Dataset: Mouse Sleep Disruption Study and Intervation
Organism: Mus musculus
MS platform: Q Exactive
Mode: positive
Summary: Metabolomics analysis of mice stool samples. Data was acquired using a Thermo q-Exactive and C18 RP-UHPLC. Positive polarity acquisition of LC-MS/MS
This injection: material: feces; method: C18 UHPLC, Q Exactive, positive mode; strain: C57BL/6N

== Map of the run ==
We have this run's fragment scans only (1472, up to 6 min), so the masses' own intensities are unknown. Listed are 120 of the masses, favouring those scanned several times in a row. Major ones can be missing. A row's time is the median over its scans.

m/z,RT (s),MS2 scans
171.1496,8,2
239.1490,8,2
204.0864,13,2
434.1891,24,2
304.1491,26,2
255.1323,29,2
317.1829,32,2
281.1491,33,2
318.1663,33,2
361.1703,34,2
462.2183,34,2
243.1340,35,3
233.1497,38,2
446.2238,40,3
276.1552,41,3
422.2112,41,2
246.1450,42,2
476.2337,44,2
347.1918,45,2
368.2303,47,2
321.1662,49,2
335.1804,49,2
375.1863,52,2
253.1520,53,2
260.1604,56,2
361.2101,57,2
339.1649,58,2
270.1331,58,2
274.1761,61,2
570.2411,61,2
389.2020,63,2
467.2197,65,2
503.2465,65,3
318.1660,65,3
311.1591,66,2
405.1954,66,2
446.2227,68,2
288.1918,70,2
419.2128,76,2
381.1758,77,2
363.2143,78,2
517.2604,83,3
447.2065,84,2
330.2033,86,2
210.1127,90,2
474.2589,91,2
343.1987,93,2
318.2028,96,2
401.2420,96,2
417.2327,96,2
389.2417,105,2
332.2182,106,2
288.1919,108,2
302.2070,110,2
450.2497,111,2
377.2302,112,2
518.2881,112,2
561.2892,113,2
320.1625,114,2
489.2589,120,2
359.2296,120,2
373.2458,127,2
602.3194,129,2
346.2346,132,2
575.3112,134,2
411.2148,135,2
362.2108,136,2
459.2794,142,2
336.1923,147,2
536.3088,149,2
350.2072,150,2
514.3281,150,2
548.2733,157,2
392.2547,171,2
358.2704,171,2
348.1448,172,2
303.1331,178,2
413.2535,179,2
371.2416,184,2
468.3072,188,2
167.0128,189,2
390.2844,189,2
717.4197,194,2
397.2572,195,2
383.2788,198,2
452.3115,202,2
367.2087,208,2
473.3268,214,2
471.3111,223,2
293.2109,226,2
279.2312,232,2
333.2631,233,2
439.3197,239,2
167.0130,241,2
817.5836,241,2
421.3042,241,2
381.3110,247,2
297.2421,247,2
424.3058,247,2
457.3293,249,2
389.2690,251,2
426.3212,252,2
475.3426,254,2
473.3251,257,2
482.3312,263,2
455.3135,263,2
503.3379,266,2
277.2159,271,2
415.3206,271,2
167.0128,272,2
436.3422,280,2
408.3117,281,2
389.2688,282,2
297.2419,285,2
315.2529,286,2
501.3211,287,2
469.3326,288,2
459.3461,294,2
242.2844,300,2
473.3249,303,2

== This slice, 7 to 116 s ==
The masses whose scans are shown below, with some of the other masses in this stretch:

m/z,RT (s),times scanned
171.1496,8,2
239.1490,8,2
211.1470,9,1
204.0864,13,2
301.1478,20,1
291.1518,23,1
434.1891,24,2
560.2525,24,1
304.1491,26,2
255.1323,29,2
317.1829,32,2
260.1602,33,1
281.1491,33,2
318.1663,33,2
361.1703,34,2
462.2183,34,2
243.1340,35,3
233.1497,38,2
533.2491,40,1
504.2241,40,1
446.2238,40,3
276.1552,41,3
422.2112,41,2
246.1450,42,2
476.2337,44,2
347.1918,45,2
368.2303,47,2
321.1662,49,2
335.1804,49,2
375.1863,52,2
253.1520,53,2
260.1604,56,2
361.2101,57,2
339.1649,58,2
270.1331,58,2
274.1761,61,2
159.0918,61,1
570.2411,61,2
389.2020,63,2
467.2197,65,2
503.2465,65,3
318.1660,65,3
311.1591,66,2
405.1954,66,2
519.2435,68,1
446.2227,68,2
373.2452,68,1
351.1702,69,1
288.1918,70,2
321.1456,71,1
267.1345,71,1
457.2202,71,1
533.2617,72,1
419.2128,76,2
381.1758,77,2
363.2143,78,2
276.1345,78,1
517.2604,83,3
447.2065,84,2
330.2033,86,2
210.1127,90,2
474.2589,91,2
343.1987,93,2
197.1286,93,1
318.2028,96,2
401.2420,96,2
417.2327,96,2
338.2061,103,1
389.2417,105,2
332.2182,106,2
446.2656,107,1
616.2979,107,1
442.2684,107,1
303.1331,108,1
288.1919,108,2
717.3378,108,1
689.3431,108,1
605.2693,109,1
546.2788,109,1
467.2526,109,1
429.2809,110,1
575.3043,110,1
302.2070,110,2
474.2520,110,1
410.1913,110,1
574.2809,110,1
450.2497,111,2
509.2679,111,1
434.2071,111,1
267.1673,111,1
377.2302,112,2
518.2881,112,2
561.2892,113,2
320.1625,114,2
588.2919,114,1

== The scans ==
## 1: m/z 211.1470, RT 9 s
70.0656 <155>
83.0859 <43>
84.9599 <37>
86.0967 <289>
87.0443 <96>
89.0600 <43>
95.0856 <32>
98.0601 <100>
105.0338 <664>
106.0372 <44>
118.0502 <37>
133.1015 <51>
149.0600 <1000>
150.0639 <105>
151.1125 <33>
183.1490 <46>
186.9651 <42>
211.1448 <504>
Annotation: By mass alone: 133.1015 C10H13+. Formula: undetermined. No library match.

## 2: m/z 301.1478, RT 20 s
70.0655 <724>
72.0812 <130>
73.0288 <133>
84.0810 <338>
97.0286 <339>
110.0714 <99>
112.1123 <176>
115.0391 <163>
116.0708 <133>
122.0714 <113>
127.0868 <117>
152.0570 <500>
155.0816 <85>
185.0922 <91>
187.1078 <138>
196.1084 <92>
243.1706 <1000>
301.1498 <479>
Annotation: By mass alone: 116.0708 C5H10NO2+, 115.0391 C5H7O3+, 84.0810 C5H10N+, 73.0288 C3H5O2+, 72.0812 C4H10N+, 70.0655 C4H8N+. Formula: undetermined. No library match.

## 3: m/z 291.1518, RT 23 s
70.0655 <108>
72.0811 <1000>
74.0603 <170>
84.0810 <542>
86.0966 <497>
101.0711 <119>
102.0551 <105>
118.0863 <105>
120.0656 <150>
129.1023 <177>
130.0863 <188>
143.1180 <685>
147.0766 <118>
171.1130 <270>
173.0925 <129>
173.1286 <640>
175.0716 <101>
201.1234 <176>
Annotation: By mass alone: 118.0863 C5H12NO2+, 101.0711 C4H9N2O+, 86.0966 C5H12N+, 84.0810 C5H10N+, 74.0603 C3H8NO+, 72.0811 C4H10N+, 70.0655 C4H8N+. Formula: undetermined. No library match.

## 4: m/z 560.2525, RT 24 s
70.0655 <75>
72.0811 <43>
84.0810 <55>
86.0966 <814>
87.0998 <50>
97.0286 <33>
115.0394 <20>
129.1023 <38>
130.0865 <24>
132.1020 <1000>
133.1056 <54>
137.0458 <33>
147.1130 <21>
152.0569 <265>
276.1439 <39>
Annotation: By mass alone: 86.0966 C5H12N+, 84.0810 C5H10N+, 70.0655 C4H8N+. Formula: undetermined. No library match.

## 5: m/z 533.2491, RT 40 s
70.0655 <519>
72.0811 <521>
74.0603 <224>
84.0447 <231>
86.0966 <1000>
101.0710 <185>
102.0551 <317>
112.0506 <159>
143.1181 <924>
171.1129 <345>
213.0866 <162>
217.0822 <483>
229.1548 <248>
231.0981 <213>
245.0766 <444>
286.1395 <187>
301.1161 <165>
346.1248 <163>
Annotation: By mass alone: 102.0551 C4H8NO2+, 101.0710 C4H9N2O+, 86.0966 C5H12N+, 84.0447 C4H6NO+, 74.0603 C3H8NO+, 72.0811 C4H10N+, 70.0655 C4H8N+. Formula: undetermined. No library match.

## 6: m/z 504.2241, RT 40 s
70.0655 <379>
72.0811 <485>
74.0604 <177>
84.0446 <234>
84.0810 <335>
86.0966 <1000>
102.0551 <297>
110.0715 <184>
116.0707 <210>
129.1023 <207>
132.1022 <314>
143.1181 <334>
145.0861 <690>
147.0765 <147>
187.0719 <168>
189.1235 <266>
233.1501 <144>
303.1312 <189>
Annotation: By mass alone: 147.0765 C5H11N2O3+, 116.0707 C5H10NO2+, 102.0551 C4H8NO2+, 86.0966 C5H12N+, 84.0810 C5H10N+, 84.0446 C4H6NO+, 74.0604 C3H8NO+, 72.0811 C4H10N+, 70.0655 C4H8N+. Formula: undetermined. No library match.

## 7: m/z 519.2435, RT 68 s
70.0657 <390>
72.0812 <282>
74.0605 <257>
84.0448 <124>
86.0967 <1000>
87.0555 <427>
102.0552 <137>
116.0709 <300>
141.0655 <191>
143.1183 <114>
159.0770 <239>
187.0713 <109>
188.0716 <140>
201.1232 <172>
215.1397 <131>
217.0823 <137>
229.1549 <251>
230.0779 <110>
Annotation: Ion formula probably C23H36N4NaO8+. This ion alone may not settle the call.
Peaks: m/z 229.1549 C11H21N2O3+; m/z 217.0823 C8H13N2O5+; m/z 201.1232 C9H17N2O3+; m/z 188.0716 C11H10NO2+; m/z 187.0713 C7H11N2O4+; m/z 159.0770 C6H11N2O3+; m/z 143.1183 C7H15N2O+; m/z 141.0655 C6H9N2O2+; m/z 116.0709 C5H10NO2+; m/z 102.0552 C4H8NO2+; m/z 87.0555 C3H7N2O+; m/z 86.0967 C5H12N+; m/z 84.0448 C4H6NO+; m/z 74.0605 C3H8NO+; m/z 72.0812 C4H10N+; m/z 70.0657 C4H8N+

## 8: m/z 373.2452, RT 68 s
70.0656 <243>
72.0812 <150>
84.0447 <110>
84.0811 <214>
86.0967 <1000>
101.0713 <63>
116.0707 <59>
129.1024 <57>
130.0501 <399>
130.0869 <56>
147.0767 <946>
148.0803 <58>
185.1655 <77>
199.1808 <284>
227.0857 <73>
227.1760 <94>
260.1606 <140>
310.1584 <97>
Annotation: [M+H]+ of C17H32N4O5; a weak lead is Ile-Ile-Gln, CCC(C)C(N)C(=O)NC(C(=O)NC(CCC(N)=O)C(=O)O)C(C)CC or something close to it.
Candidates for C17H32N4O5 [M+H]+, with the chance of each: Ile-Ile-Gln, CCC(C)C(N)C(=O)NC(C(=O)NC(CCC(N)=O)C(=O)O)C(C)CC: 12%; Ile-Leu-Gln, CCC(C)C(N)C(=O)NC(CC(C)C)C(=O)NC(CCC(N)=O)C(=O)O: 4%; Leu-Leu-Gln, CC(C)CC(N)C(=O)NC(CC(C)C)C(=O)NC(CCC(N)=O)C(=O)O: 3%; not listed: 81%
Peaks: m/z 260.1606 C11H22N3O4+; m/z 227.1760 C12H23N2O2+; m/z 199.1808 C11H23N2O+; m/z 185.1655 C10H21N2O+; m/z 147.0767 C5H11N2O3+; m/z 130.0869 C6H12NO2+; m/z 130.0501 C5H8NO3+; m/z 129.1024 C6H13N2O+; m/z 116.0707 C5H10NO2+; m/z 101.0713 C4H9N2O+; m/z 86.0967 C5H12N+; m/z 84.0811 C5H10N+; m/z 84.0447 C4H6NO+; m/z 72.0812 C4H10N+; m/z 70.0656 C4H8N+

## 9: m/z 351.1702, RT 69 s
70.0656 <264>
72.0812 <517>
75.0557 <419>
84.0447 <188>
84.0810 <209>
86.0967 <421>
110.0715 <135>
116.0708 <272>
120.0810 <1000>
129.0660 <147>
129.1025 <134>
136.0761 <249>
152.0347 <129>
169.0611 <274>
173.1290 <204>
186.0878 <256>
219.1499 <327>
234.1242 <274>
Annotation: Formula candidates: C21H23N2O3+, score 0.64. Top candidate: [M+H]+ of C21H22N2O3. Under C21H23N2O3+: assigned product ions: 219.1499 C13H19N2O+, 169.0611 C7H9N2O3+, 152.0347 C7H6NO3+, 136.0761 C8H10NO+, 129.1025 C6H13N2O+, 129.0660 C5H9N2O2+, 116.0708 C5H10NO2+, 86.0967 C5H12N+, 84.0810 C5H10N+, 84.0447 C4H6NO+, 75.0557 C2H7N2O+, 72.0812 C4H10N+, 70.0656 C4H8N+. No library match.

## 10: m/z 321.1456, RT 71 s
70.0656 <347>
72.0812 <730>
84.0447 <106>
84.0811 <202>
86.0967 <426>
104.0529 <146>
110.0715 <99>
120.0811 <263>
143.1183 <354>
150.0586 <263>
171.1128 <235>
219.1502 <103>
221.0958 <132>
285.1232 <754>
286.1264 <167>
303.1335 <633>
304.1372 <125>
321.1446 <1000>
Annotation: Ion formula probably C16H21N2O5+.
Peaks: m/z 321.1446 precursor; m/z 303.1335 C16H19N2O4+; m/z 285.1232 C16H17N2O3+; m/z 219.1502 C13H19N2O+; m/z 171.1128 C8H15N2O2+; m/z 143.1183 C7H15N2O+; m/z 86.0967 C5H12N+; m/z 84.0811 C5H10N+; m/z 84.0447 C4H6NO+; m/z 72.0812 C4H10N+; m/z 70.0656 C4H8N+

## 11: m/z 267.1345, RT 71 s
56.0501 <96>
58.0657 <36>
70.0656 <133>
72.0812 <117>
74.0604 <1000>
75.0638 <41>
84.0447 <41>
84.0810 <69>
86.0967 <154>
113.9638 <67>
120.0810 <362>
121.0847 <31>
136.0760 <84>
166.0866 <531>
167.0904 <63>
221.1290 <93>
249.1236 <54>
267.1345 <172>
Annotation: H-Thr-Phe-OH, C13H18N2O4, [M+H]+, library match (level 2). SMILES C(=O)(O)C(Cc1ccccc1)NC(=O)C(N)C(C)O. (Organic acids and derivatives > Carboxylic acids and derivatives).
Peaks: m/z 267.1345 precursor; m/z 249.1236 C13H17N2O3+; m/z 221.1290 C12H17N2O2+; m/z 166.0866 C9H12NO2+ (piece *NC(Cc1ccccc1)C(=O)O); m/z 136.0760 C8H10NO+; m/z 86.0967 C5H12N+; m/z 84.0810 C5H10N+; m/z 84.0447 C4H6NO+; m/z 74.0604 C3H8NO+; m/z 72.0812 C4H10N+; m/z 70.0656 C4H8N+; m/z 58.0657 C3H8N+; m/z 56.0501 C3H6N+

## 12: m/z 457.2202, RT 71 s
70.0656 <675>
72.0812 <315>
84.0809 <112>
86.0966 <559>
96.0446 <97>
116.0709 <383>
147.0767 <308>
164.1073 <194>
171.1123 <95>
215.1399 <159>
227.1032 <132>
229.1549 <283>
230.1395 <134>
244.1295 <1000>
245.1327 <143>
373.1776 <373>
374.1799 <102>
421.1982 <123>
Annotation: Ion formula probably C21H33N2O9+. A better scan would help confirm this.
Peaks: m/z 421.1982 C21H29N2O7+; m/z 373.1776 C20H25N2O5+; m/z 230.1395 C11H20NO4+; m/z 229.1549 C11H21N2O3+; m/z 227.1032 C10H15N2O4+; m/z 215.1399 C10H19N2O3+; m/z 171.1123 C8H15N2O2+; m/z 164.1073 C10H14NO+; m/z 147.0767 C5H11N2O3+; m/z 116.0709 C5H10NO2+; m/z 96.0446 C5H6NO+; m/z 86.0966 C5H12N+; m/z 84.0809 C5H10N+; m/z 72.0812 C4H10N+; m/z 70.0656 C4H8N+

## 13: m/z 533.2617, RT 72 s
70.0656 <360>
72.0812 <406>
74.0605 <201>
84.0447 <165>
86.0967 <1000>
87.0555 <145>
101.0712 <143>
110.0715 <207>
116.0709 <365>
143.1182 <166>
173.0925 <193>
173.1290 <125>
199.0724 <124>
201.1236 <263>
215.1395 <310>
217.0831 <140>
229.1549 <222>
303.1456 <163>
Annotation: Elutes with scan 11, and the two masses fit one molecule, C13H18N2O4, as [M+H]+ there and [2M+H]+ here. That would make the ion C26H37N4O8+.
Peaks: m/z 229.1549 C11H21N2O3+; m/z 217.0831 C8H13N2O5+; m/z 215.1395 C10H19N2O3+; m/z 201.1236 C9H17N2O3+; m/z 199.0724 C8H11N2O4+; m/z 173.1290 C8H17N2O2+; m/z 173.0925 C7H13N2O3+; m/z 143.1182 C7H15N2O+; m/z 116.0709 C5H10NO2+; m/z 110.0715 C5H8N3+; m/z 101.0712 C4H9N2O+; m/z 87.0555 C3H7N2O+; m/z 86.0967 C5H12N+; m/z 84.0447 C4H6NO+; m/z 74.0605 C3H8NO+; m/z 72.0812 C4H10N+; m/z 70.0656 C4H8N+

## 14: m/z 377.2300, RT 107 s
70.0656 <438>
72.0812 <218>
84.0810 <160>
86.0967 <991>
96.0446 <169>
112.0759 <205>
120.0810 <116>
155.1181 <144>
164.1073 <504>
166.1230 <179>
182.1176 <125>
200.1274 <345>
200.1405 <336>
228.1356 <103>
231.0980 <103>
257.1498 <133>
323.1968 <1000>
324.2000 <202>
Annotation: C17H33N2O7+; most likely C17H32N2O7 as [M+H]+. No structure assigned.
Peaks: m/z 323.1968 C17H27N2O4+; m/z 257.1498 C12H21N2O4+; m/z 231.0980 C9H15N2O5+; m/z 200.1274 C10H18NO3+; m/z 182.1176 C10H16NO2+; m/z 166.1230 C10H16NO+; m/z 164.1073 C10H14NO+; m/z 155.1181 C8H15N2O+; m/z 112.0759 C6H10NO+; m/z 96.0446 C5H6NO+; m/z 86.0967 C5H12N+; m/z 84.0810 C5H10N+; m/z 72.0812 C4H10N+; m/z 70.0656 C4H8N+

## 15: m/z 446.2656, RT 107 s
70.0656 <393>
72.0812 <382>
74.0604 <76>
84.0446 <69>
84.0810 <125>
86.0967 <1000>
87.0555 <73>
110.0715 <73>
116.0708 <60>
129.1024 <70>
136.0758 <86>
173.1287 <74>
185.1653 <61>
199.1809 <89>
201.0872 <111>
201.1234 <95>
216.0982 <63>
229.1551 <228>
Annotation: By mass alone: 116.0708 C5H10NO2+, 87.0555 C3H7N2O+, 86.0967 C5H12N+, 84.0810 C5H10N+, 84.0446 C4H6NO+, 74.0604 C3H8NO+, 72.0812 C4H10N+, 70.0656 C4H8N+. Formula candidates: C24H36N3O5+, score 0.17. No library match.

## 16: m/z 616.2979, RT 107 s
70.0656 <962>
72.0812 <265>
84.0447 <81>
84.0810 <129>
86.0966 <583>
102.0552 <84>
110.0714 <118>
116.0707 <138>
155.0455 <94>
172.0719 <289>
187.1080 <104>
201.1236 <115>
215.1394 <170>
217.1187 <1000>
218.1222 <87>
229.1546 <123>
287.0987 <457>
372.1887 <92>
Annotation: C25H42N7O11+; most likely C25H41N7O11 as [M+H]+. No structure assigned. A better scan would help confirm this.
Peaks: m/z 229.1546 C11H21N2O3+; m/z 215.1394 C10H19N2O3+; m/z 201.1236 C9H17N2O3+; m/z 187.1080 C8H15N2O3+; m/z 172.0719 C6H10N3O3+; m/z 155.0455 C6H7N2O3+; m/z 116.0707 C5H10NO2+; m/z 110.0714 C5H8N3+; m/z 102.0552 C4H8NO2+; m/z 86.0966 C5H12N+; m/z 84.0810 C5H10N+; m/z 84.0447 C4H6NO+; m/z 72.0812 C4H10N+; m/z 70.0656 C4H8N+

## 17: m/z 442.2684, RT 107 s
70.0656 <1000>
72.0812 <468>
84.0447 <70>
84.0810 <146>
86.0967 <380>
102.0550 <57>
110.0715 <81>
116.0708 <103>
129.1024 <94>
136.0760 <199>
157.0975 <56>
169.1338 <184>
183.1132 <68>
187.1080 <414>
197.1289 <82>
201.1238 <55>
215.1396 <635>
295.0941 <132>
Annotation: By mass alone: 116.0708 C5H10NO2+, 102.0550 C4H8NO2+, 86.0967 C5H12N+, 84.0810 C5H10N+, 84.0447 C4H6NO+, 72.0812 C4H10N+, 70.0656 C4H8N+. Formula: undetermined. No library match.

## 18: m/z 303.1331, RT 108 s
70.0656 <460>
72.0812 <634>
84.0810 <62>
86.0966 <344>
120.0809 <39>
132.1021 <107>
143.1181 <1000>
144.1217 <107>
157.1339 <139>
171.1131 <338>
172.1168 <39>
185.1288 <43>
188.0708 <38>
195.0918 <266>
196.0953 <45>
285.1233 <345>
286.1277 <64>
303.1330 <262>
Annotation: Ion formula probably C16H19N2O4+. A better scan would help confirm this.
Peaks: m/z 303.1330 precursor; m/z 285.1233 C16H17N2O3+; m/z 195.0918 C13H11N2+; m/z 171.1131 C8H15N2O2+; m/z 132.1021 C6H14NO2+; m/z 86.0966 C5H12N+; m/z 84.0810 C5H10N+; m/z 72.0812 C4H10N+; m/z 70.0656 C4H8N+

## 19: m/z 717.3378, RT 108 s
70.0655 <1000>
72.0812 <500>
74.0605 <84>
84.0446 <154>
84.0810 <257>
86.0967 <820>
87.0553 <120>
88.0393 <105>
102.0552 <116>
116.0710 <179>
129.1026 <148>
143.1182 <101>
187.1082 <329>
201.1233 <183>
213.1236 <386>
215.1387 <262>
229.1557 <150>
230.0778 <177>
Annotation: By mass alone: 116.0710 C5H10NO2+, 102.0552 C4H8NO2+, 88.0393 C3H6NO2+, 87.0553 C3H7N2O+, 86.0967 C5H12N+, 84.0810 C5H10N+, 84.0446 C4H6NO+, 74.0605 C3H8NO+, 72.0812 C4H10N+, 70.0655 C4H8N+. Formula: undetermined. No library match.

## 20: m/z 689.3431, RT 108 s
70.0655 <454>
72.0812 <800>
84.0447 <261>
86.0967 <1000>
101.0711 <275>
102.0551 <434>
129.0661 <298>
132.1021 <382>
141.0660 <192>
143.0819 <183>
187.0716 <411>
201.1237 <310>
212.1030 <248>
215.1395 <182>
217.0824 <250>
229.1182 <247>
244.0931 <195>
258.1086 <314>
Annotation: Ion formula probably C28H49N8O12+.
Peaks: m/z 229.1182 C10H17N2O4+; m/z 215.1395 C10H19N2O3+; m/z 212.1030 C9H14N3O3+; m/z 201.1237 C9H17N2O3+; m/z 187.0716 C7H11N2O4+; m/z 143.0819 C6H11N2O2+; m/z 141.0660 C6H9N2O2+; m/z 132.1021 C6H14NO2+; m/z 129.0661 C5H9N2O2+; m/z 102.0551 C4H8NO2+; m/z 101.0711 C4H9N2O+; m/z 86.0967 C5H12N+; m/z 84.0447 C4H6NO+; m/z 72.0812 C4H10N+; m/z 70.0655 C4H8N+

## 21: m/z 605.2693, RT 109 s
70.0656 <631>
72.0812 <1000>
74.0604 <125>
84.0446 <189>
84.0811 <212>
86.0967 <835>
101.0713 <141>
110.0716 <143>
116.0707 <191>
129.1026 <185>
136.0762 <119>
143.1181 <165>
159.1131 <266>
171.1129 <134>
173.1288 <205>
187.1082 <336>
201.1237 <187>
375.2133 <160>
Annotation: Ion formula probably C29H38N6NaO7+. This ion alone may not settle the call.
Peaks: m/z 201.1237 C9H17N2O3+; m/z 187.1082 C8H15N2O3+; m/z 173.1288 C8H17N2O2+; m/z 171.1129 C8H15N2O2+; m/z 159.1131 C7H15N2O2+; m/z 143.1181 C7H15N2O+; m/z 136.0762 C8H10NO+; m/z 129.1026 C6H13N2O+; m/z 116.0707 C5H10NO2+; m/z 110.0716 C5H8N3+; m/z 101.0713 C4H9N2O+; m/z 86.0967 C5H12N+; m/z 84.0811 C5H10N+; m/z 84.0446 C4H6NO+; m/z 74.0604 C3H8NO+; m/z 72.0812 C4H10N+; m/z 70.0656 C4H8N+

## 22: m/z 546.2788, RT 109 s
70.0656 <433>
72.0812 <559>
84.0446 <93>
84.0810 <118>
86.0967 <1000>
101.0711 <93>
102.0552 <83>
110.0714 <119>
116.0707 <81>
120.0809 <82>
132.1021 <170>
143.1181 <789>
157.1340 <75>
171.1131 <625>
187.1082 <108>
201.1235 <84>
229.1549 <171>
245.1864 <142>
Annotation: C23H40N5O10+; most likely C23H39N5O10 as [M+H]+. No structure assigned.
Peaks: m/z 245.1864 C12H25N2O3+; m/z 229.1549 C11H21N2O3+; m/z 201.1235 C9H17N2O3+; m/z 187.1082 C8H15N2O3+; m/z 171.1131 C8H15N2O2+; m/z 157.1340 C8H17N2O+; m/z 143.1181 C7H15N2O+; m/z 132.1021 C6H14NO2+; m/z 116.0707 C5H10NO2+; m/z 110.0714 C5H8N3+; m/z 102.0552 C4H8NO2+; m/z 101.0711 C4H9N2O+; m/z 86.0967 C5H12N+; m/z 84.0810 C5H10N+; m/z 84.0446 C4H6NO+; m/z 72.0812 C4H10N+; m/z 70.0656 C4H8N+

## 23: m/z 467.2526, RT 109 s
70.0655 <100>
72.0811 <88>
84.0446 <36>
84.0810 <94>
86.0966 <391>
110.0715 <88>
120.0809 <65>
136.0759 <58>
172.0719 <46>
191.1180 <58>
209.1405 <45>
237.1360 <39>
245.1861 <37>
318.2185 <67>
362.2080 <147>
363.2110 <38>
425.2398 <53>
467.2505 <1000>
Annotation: Ion formula probably C22H35N4O7+. A better scan would help confirm this.
Peaks: m/z 467.2505 precursor; m/z 425.2398 C20H33N4O6+; m/z 362.2080 C19H28N3O4+; m/z 318.2185 C18H28N3O2+; m/z 245.1861 C12H25N2O3+; m/z 237.1360 C11H17N4O2+; m/z 209.1405 C10H17N4O+; m/z 191.1180 C11H15N2O+; m/z 172.0719 C6H10N3O3+; m/z 136.0759 C8H10NO+; m/z 110.0715 C5H8N3+; m/z 86.0966 C5H12N+; m/z 84.0810 C5H10N+; m/z 84.0446 C4H6NO+; m/z 72.0811 C4H10N+; m/z 70.0655 C4H8N+

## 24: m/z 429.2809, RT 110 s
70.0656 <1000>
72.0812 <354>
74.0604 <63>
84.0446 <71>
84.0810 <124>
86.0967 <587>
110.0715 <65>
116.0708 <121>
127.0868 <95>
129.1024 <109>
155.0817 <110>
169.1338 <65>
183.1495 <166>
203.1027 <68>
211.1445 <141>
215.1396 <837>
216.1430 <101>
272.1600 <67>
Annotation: By mass alone: 116.0708 C5H10NO2+, 86.0967 C5H12N+, 84.0810 C5H10N+, 84.0446 C4H6NO+, 74.0604 C3H8NO+, 72.0812 C4H10N+, 70.0656 C4H8N+. Formula: undetermined. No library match.

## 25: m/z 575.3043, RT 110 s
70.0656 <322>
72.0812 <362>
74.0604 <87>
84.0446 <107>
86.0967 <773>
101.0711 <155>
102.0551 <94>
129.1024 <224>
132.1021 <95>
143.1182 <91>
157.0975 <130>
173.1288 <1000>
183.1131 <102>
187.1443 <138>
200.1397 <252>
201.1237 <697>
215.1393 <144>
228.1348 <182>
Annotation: C24H43N6O10+; most likely C24H42N6O10 as [M+H]+. No structure assigned. A better scan would help confirm this.
Peaks: m/z 228.1348 C10H18N3O3+; m/z 215.1393 C10H19N2O3+; m/z 201.1237 C9H17N2O3+; m/z 200.1397 C9H18N3O2+; m/z 187.1443 C9H19N2O2+; m/z 183.1131 C9H15N2O2+; m/z 173.1288 C8H17N2O2+; m/z 157.0975 C7H13N2O2+; m/z 143.1182 C7H15N2O+; m/z 132.1021 C6H14NO2+; m/z 129.1024 C6H13N2O+; m/z 102.0551 C4H8NO2+; m/z 101.0711 C4H9N2O+; m/z 86.0967 C5H12N+; m/z 84.0446 C4H6NO+; m/z 74.0604 C3H8NO+; m/z 72.0812 C4H10N+; m/z 70.0656 C4H8N+

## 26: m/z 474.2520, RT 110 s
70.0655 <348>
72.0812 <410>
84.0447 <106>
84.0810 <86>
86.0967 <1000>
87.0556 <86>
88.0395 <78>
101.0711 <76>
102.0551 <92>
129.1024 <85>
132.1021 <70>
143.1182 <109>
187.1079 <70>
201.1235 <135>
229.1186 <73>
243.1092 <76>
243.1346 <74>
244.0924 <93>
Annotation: By mass alone: 102.0551 C4H8NO2+, 101.0711 C4H9N2O+, 88.0395 C3H6NO2+, 87.0556 C3H7N2O+, 86.0967 C5H12N+, 84.0810 C5H10N+, 84.0447 C4H6NO+, 72.0812 C4H10N+, 70.0655 C4H8N+. Formula: undetermined. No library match.

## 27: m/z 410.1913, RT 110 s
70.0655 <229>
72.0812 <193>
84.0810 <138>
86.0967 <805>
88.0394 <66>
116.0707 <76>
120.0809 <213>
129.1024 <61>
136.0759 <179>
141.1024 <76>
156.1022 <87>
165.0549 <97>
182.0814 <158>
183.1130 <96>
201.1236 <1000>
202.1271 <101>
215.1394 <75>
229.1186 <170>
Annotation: [M+H]+ of C19H27N3O7; a weak lead is Asp-Ile-Tyr, CCC(C)C(NC(=O)C(N)CC(=O)O)C(=O)NC(Cc1ccc(O)cc1)C(=O)O or something close to it. Likely class: Polypeptides.
Candidates for C19H27N3O7 [M+H]+, with the chance of each: Asp-Ile-Tyr, CCC(C)C(NC(=O)C(N)CC(=O)O)C(=O)NC(Cc1ccc(O)cc1)C(=O)O: 32%; Asp-Leu-Tyr, CC(C)CC(NC(=O)C(N)CC(=O)O)C(=O)NC(Cc1ccc(O)cc1)C(=O)O: 8%; not listed: 60%
Peaks: m/z 229.1186 C10H17N2O4+; m/z 215.1394 C10H19N2O3+; m/z 201.1236 C9H17N2O3+; m/z 183.1130 C9H15N2O2+; m/z 182.0814 C9H12NO3+; m/z 165.0549 C9H9O3+; m/z 156.1022 C8H14NO2+; m/z 141.1024 C7H13N2O+; m/z 136.0759 C8H10NO+; m/z 129.1024 C6H13N2O+; m/z 116.0707 C5H10NO2+; m/z 88.0394 C3H6NO2+; m/z 86.0967 C5H12N+; m/z 84.0810 C5H10N+; m/z 72.0812 C4H10N+; m/z 70.0655 C4H8N+

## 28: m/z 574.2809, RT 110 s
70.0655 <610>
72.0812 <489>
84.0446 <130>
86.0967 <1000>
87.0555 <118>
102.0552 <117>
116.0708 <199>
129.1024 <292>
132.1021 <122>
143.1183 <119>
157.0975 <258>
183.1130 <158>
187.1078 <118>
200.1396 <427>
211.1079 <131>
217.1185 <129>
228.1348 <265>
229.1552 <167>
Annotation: C23H40N7O10+; most likely C23H39N7O10 as [M+H]+. No structure assigned.
Peaks: m/z 229.1552 C11H21N2O3+; m/z 228.1348 C10H18N3O3+; m/z 211.1079 C10H15N2O3+; m/z 200.1396 C9H18N3O2+; m/z 187.1078 C8H15N2O3+; m/z 183.1130 C9H15N2O2+; m/z 157.0975 C7H13N2O2+; m/z 143.1183 C7H15N2O+; m/z 132.1021 C6H14NO2+; m/z 129.1024 C6H13N2O+; m/z 116.0708 C5H10NO2+; m/z 102.0552 C4H8NO2+; m/z 87.0555 C3H7N2O+; m/z 86.0967 C5H12N+; m/z 84.0446 C4H6NO+; m/z 72.0812 C4H10N+; m/z 70.0655 C4H8N+

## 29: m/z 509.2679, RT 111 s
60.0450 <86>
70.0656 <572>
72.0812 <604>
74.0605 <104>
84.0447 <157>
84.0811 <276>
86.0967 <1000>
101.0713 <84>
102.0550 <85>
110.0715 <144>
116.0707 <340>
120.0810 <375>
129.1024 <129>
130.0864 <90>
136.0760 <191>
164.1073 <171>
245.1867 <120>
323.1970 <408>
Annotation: Ion formula probably C21H38N6NaO7+. This ion alone may not settle the call.
Peaks: m/z 164.1073 C10H14NO+; m/z 136.0760 C8H10NO+; m/z 130.0864 C6H12NO2+; m/z 129.1024 C6H13N2O+; m/z 116.0707 C5H10NO2+; m/z 110.0715 C5H8N3+; m/z 102.0550 C4H8NO2+; m/z 101.0713 C4H9N2O+; m/z 86.0967 C5H12N+; m/z 84.0811 C5H10N+; m/z 84.0447 C4H6NO+; m/z 74.0605 C3H8NO+; m/z 72.0812 C4H10N+; m/z 70.0656 C4H8N+; m/z 60.0450 C2H6NO+

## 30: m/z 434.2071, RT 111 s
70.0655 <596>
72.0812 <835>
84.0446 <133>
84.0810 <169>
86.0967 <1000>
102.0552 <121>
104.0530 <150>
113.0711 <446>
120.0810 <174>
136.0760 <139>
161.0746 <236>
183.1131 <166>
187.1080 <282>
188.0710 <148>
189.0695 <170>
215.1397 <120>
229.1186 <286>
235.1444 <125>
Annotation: By mass alone: 113.0711 C5H9N2O+, 102.0552 C4H8NO2+, 86.0967 C5H12N+, 84.0810 C5H10N+, 84.0446 C4H6NO+, 72.0812 C4H10N+, 70.0655 C4H8N+. Formula candidates: C25H28N3O4+, score 0.30. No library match.

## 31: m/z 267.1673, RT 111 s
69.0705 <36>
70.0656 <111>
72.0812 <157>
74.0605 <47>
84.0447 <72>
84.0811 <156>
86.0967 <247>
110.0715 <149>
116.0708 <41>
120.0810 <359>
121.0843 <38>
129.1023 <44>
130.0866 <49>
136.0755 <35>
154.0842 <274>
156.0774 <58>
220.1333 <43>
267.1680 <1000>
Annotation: C12H24N2NaO3+; most likely C12H24N2O3 as [M+Na]+. No structure assigned. Likely class: Carboxylic acids and derivatives.
Candidates for C12H24N2O3 [M+Na]+, with the chance of each: Isoleucylisoleucine, CCC(C)C(N)C(=O)NC(C(=O)O)C(C)CC: 6%; H-Ile-Leu-OH, CCC(C)C(N)C(=O)NC(CC(C)C)C(=O)O: 4%; Leucylleucine, CC(C)CC(N)C(=O)NC(CC(C)C)C(=O)O: 4%; not listed: 86%
Peaks: m/z 267.1680 precursor; m/z 154.0842 C6H13NNaO2+; m/z 136.0755 C8H10NO+; m/z 130.0866 C6H12NO2+; m/z 129.1023 C6H13N2O+; m/z 116.0708 C5H10NO2+; m/z 86.0967 C5H12N+; m/z 84.0811 C5H10N+; m/z 84.0447 C4H6NO+; m/z 74.0605 C3H8NO+; m/z 72.0812 C4H10N+; m/z 70.0656 C4H8N+; m/z 69.0705 C5H9+

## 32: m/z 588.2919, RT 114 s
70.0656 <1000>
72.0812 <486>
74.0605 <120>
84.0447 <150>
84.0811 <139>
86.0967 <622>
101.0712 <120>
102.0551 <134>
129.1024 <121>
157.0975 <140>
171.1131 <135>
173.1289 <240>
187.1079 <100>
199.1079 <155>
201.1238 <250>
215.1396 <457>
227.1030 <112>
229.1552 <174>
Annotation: By mass alone: 102.0551 C4H8NO2+, 101.0712 C4H9N2O+, 86.0967 C5H12N+, 84.0811 C5H10N+, 84.0447 C4H6NO+, 74.0605 C3H8NO+, 72.0812 C4H10N+, 70.0656 C4H8N+. Formula: undetermined. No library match.

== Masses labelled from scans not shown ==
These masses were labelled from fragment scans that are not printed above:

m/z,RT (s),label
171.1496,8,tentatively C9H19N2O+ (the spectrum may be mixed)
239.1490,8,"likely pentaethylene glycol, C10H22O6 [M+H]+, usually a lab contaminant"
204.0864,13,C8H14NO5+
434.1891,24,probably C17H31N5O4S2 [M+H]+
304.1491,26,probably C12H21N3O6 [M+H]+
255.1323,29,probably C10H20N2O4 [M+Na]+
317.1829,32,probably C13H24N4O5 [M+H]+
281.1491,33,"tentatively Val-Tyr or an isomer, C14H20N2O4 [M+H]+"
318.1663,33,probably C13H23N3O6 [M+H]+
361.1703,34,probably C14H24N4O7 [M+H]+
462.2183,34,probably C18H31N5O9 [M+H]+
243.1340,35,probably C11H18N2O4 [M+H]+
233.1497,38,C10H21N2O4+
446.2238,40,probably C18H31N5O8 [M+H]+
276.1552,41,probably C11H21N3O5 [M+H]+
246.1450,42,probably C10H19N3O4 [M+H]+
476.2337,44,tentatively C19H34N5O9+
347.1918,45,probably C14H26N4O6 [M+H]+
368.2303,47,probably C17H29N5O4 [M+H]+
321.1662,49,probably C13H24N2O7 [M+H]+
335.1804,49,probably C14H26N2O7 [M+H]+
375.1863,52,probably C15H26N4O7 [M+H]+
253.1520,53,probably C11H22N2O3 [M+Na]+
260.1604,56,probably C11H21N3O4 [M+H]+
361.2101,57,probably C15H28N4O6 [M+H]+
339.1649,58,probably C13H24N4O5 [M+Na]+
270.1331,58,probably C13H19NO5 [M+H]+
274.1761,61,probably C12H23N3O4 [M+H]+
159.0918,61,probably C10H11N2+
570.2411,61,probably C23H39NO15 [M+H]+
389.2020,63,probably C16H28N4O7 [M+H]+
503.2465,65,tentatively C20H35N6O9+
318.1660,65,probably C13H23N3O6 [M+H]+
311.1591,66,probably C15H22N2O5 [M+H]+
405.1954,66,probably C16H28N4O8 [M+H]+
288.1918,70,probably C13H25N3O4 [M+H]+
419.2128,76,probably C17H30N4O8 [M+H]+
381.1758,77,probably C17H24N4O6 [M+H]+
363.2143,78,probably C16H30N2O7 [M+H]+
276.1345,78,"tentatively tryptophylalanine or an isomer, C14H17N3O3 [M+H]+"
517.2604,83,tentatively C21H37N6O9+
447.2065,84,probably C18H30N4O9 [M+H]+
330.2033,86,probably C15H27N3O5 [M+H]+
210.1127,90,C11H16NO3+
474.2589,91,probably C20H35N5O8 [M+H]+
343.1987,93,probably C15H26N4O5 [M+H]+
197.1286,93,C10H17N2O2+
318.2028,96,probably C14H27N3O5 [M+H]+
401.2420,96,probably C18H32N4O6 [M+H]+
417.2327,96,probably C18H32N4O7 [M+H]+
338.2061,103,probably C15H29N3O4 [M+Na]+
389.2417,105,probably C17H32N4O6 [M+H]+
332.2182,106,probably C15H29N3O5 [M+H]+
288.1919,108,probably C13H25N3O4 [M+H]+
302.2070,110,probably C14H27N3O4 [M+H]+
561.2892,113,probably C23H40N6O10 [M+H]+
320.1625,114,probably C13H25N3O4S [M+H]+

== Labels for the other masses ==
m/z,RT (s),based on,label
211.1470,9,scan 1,unknown
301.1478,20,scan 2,unknown
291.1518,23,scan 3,unknown
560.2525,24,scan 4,unknown
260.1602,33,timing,probably [M+NH4]+ of the molecule that gives 243.1340 (C11H18N2O4)
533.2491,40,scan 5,unknown
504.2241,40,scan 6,unknown
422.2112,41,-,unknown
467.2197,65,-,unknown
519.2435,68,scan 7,tentatively C23H36N4NaO8+
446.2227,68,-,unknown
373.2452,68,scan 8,"tentatively Ile-Ile-Gln or an isomer, C17H32N4O5 [M+H]+"
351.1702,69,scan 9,unknown
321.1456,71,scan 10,tentatively C16H21N2O5+
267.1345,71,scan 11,"putatively H-Thr-Phe-OH, C13H18N2O4 [M+H]+"
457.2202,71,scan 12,tentatively C21H33N2O9+
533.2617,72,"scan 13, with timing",probably [2M+H]+ of the molecule that gives 267.1345 (putatively H-Thr-Phe-OH)
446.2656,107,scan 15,unknown
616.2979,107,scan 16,probably C25H41N7O11 [M+H]+
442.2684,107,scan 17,unknown
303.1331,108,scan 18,tentatively C16H19N2O4+
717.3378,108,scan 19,unknown
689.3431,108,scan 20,tentatively C28H49N8O12+
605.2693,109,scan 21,tentatively C29H38N6NaO7+
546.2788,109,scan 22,probably C23H39N5O10 [M+H]+
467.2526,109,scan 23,tentatively C22H35N4O7+
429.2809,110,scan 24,unknown
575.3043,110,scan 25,probably C24H42N6O10 [M+H]+
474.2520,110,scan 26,unknown
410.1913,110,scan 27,"tentatively Asp-Ile-Tyr or an isomer, C19H27N3O7 [M+H]+"
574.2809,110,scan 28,probably C23H39N7O10 [M+H]+
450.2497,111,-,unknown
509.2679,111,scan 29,tentatively C21H38N6NaO7+
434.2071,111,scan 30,unknown
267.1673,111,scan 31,probably C12H24N2O3 [M+Na]+
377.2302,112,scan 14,probably C17H32N2O7 [M+H]+
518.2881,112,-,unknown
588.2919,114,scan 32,unknown

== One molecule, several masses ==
- At 35 s, 2 masses probably come from one molecule, C11H18N2O4: 243.1340 [M+H]+ and 260.1602 [M+NH4]+.
- At 71 s, 2 masses probably come from one molecule, putatively H-Thr-Phe-OH (C13H18N2O4): 267.1345 [M+H]+ and 533.2617 [2M+H]+.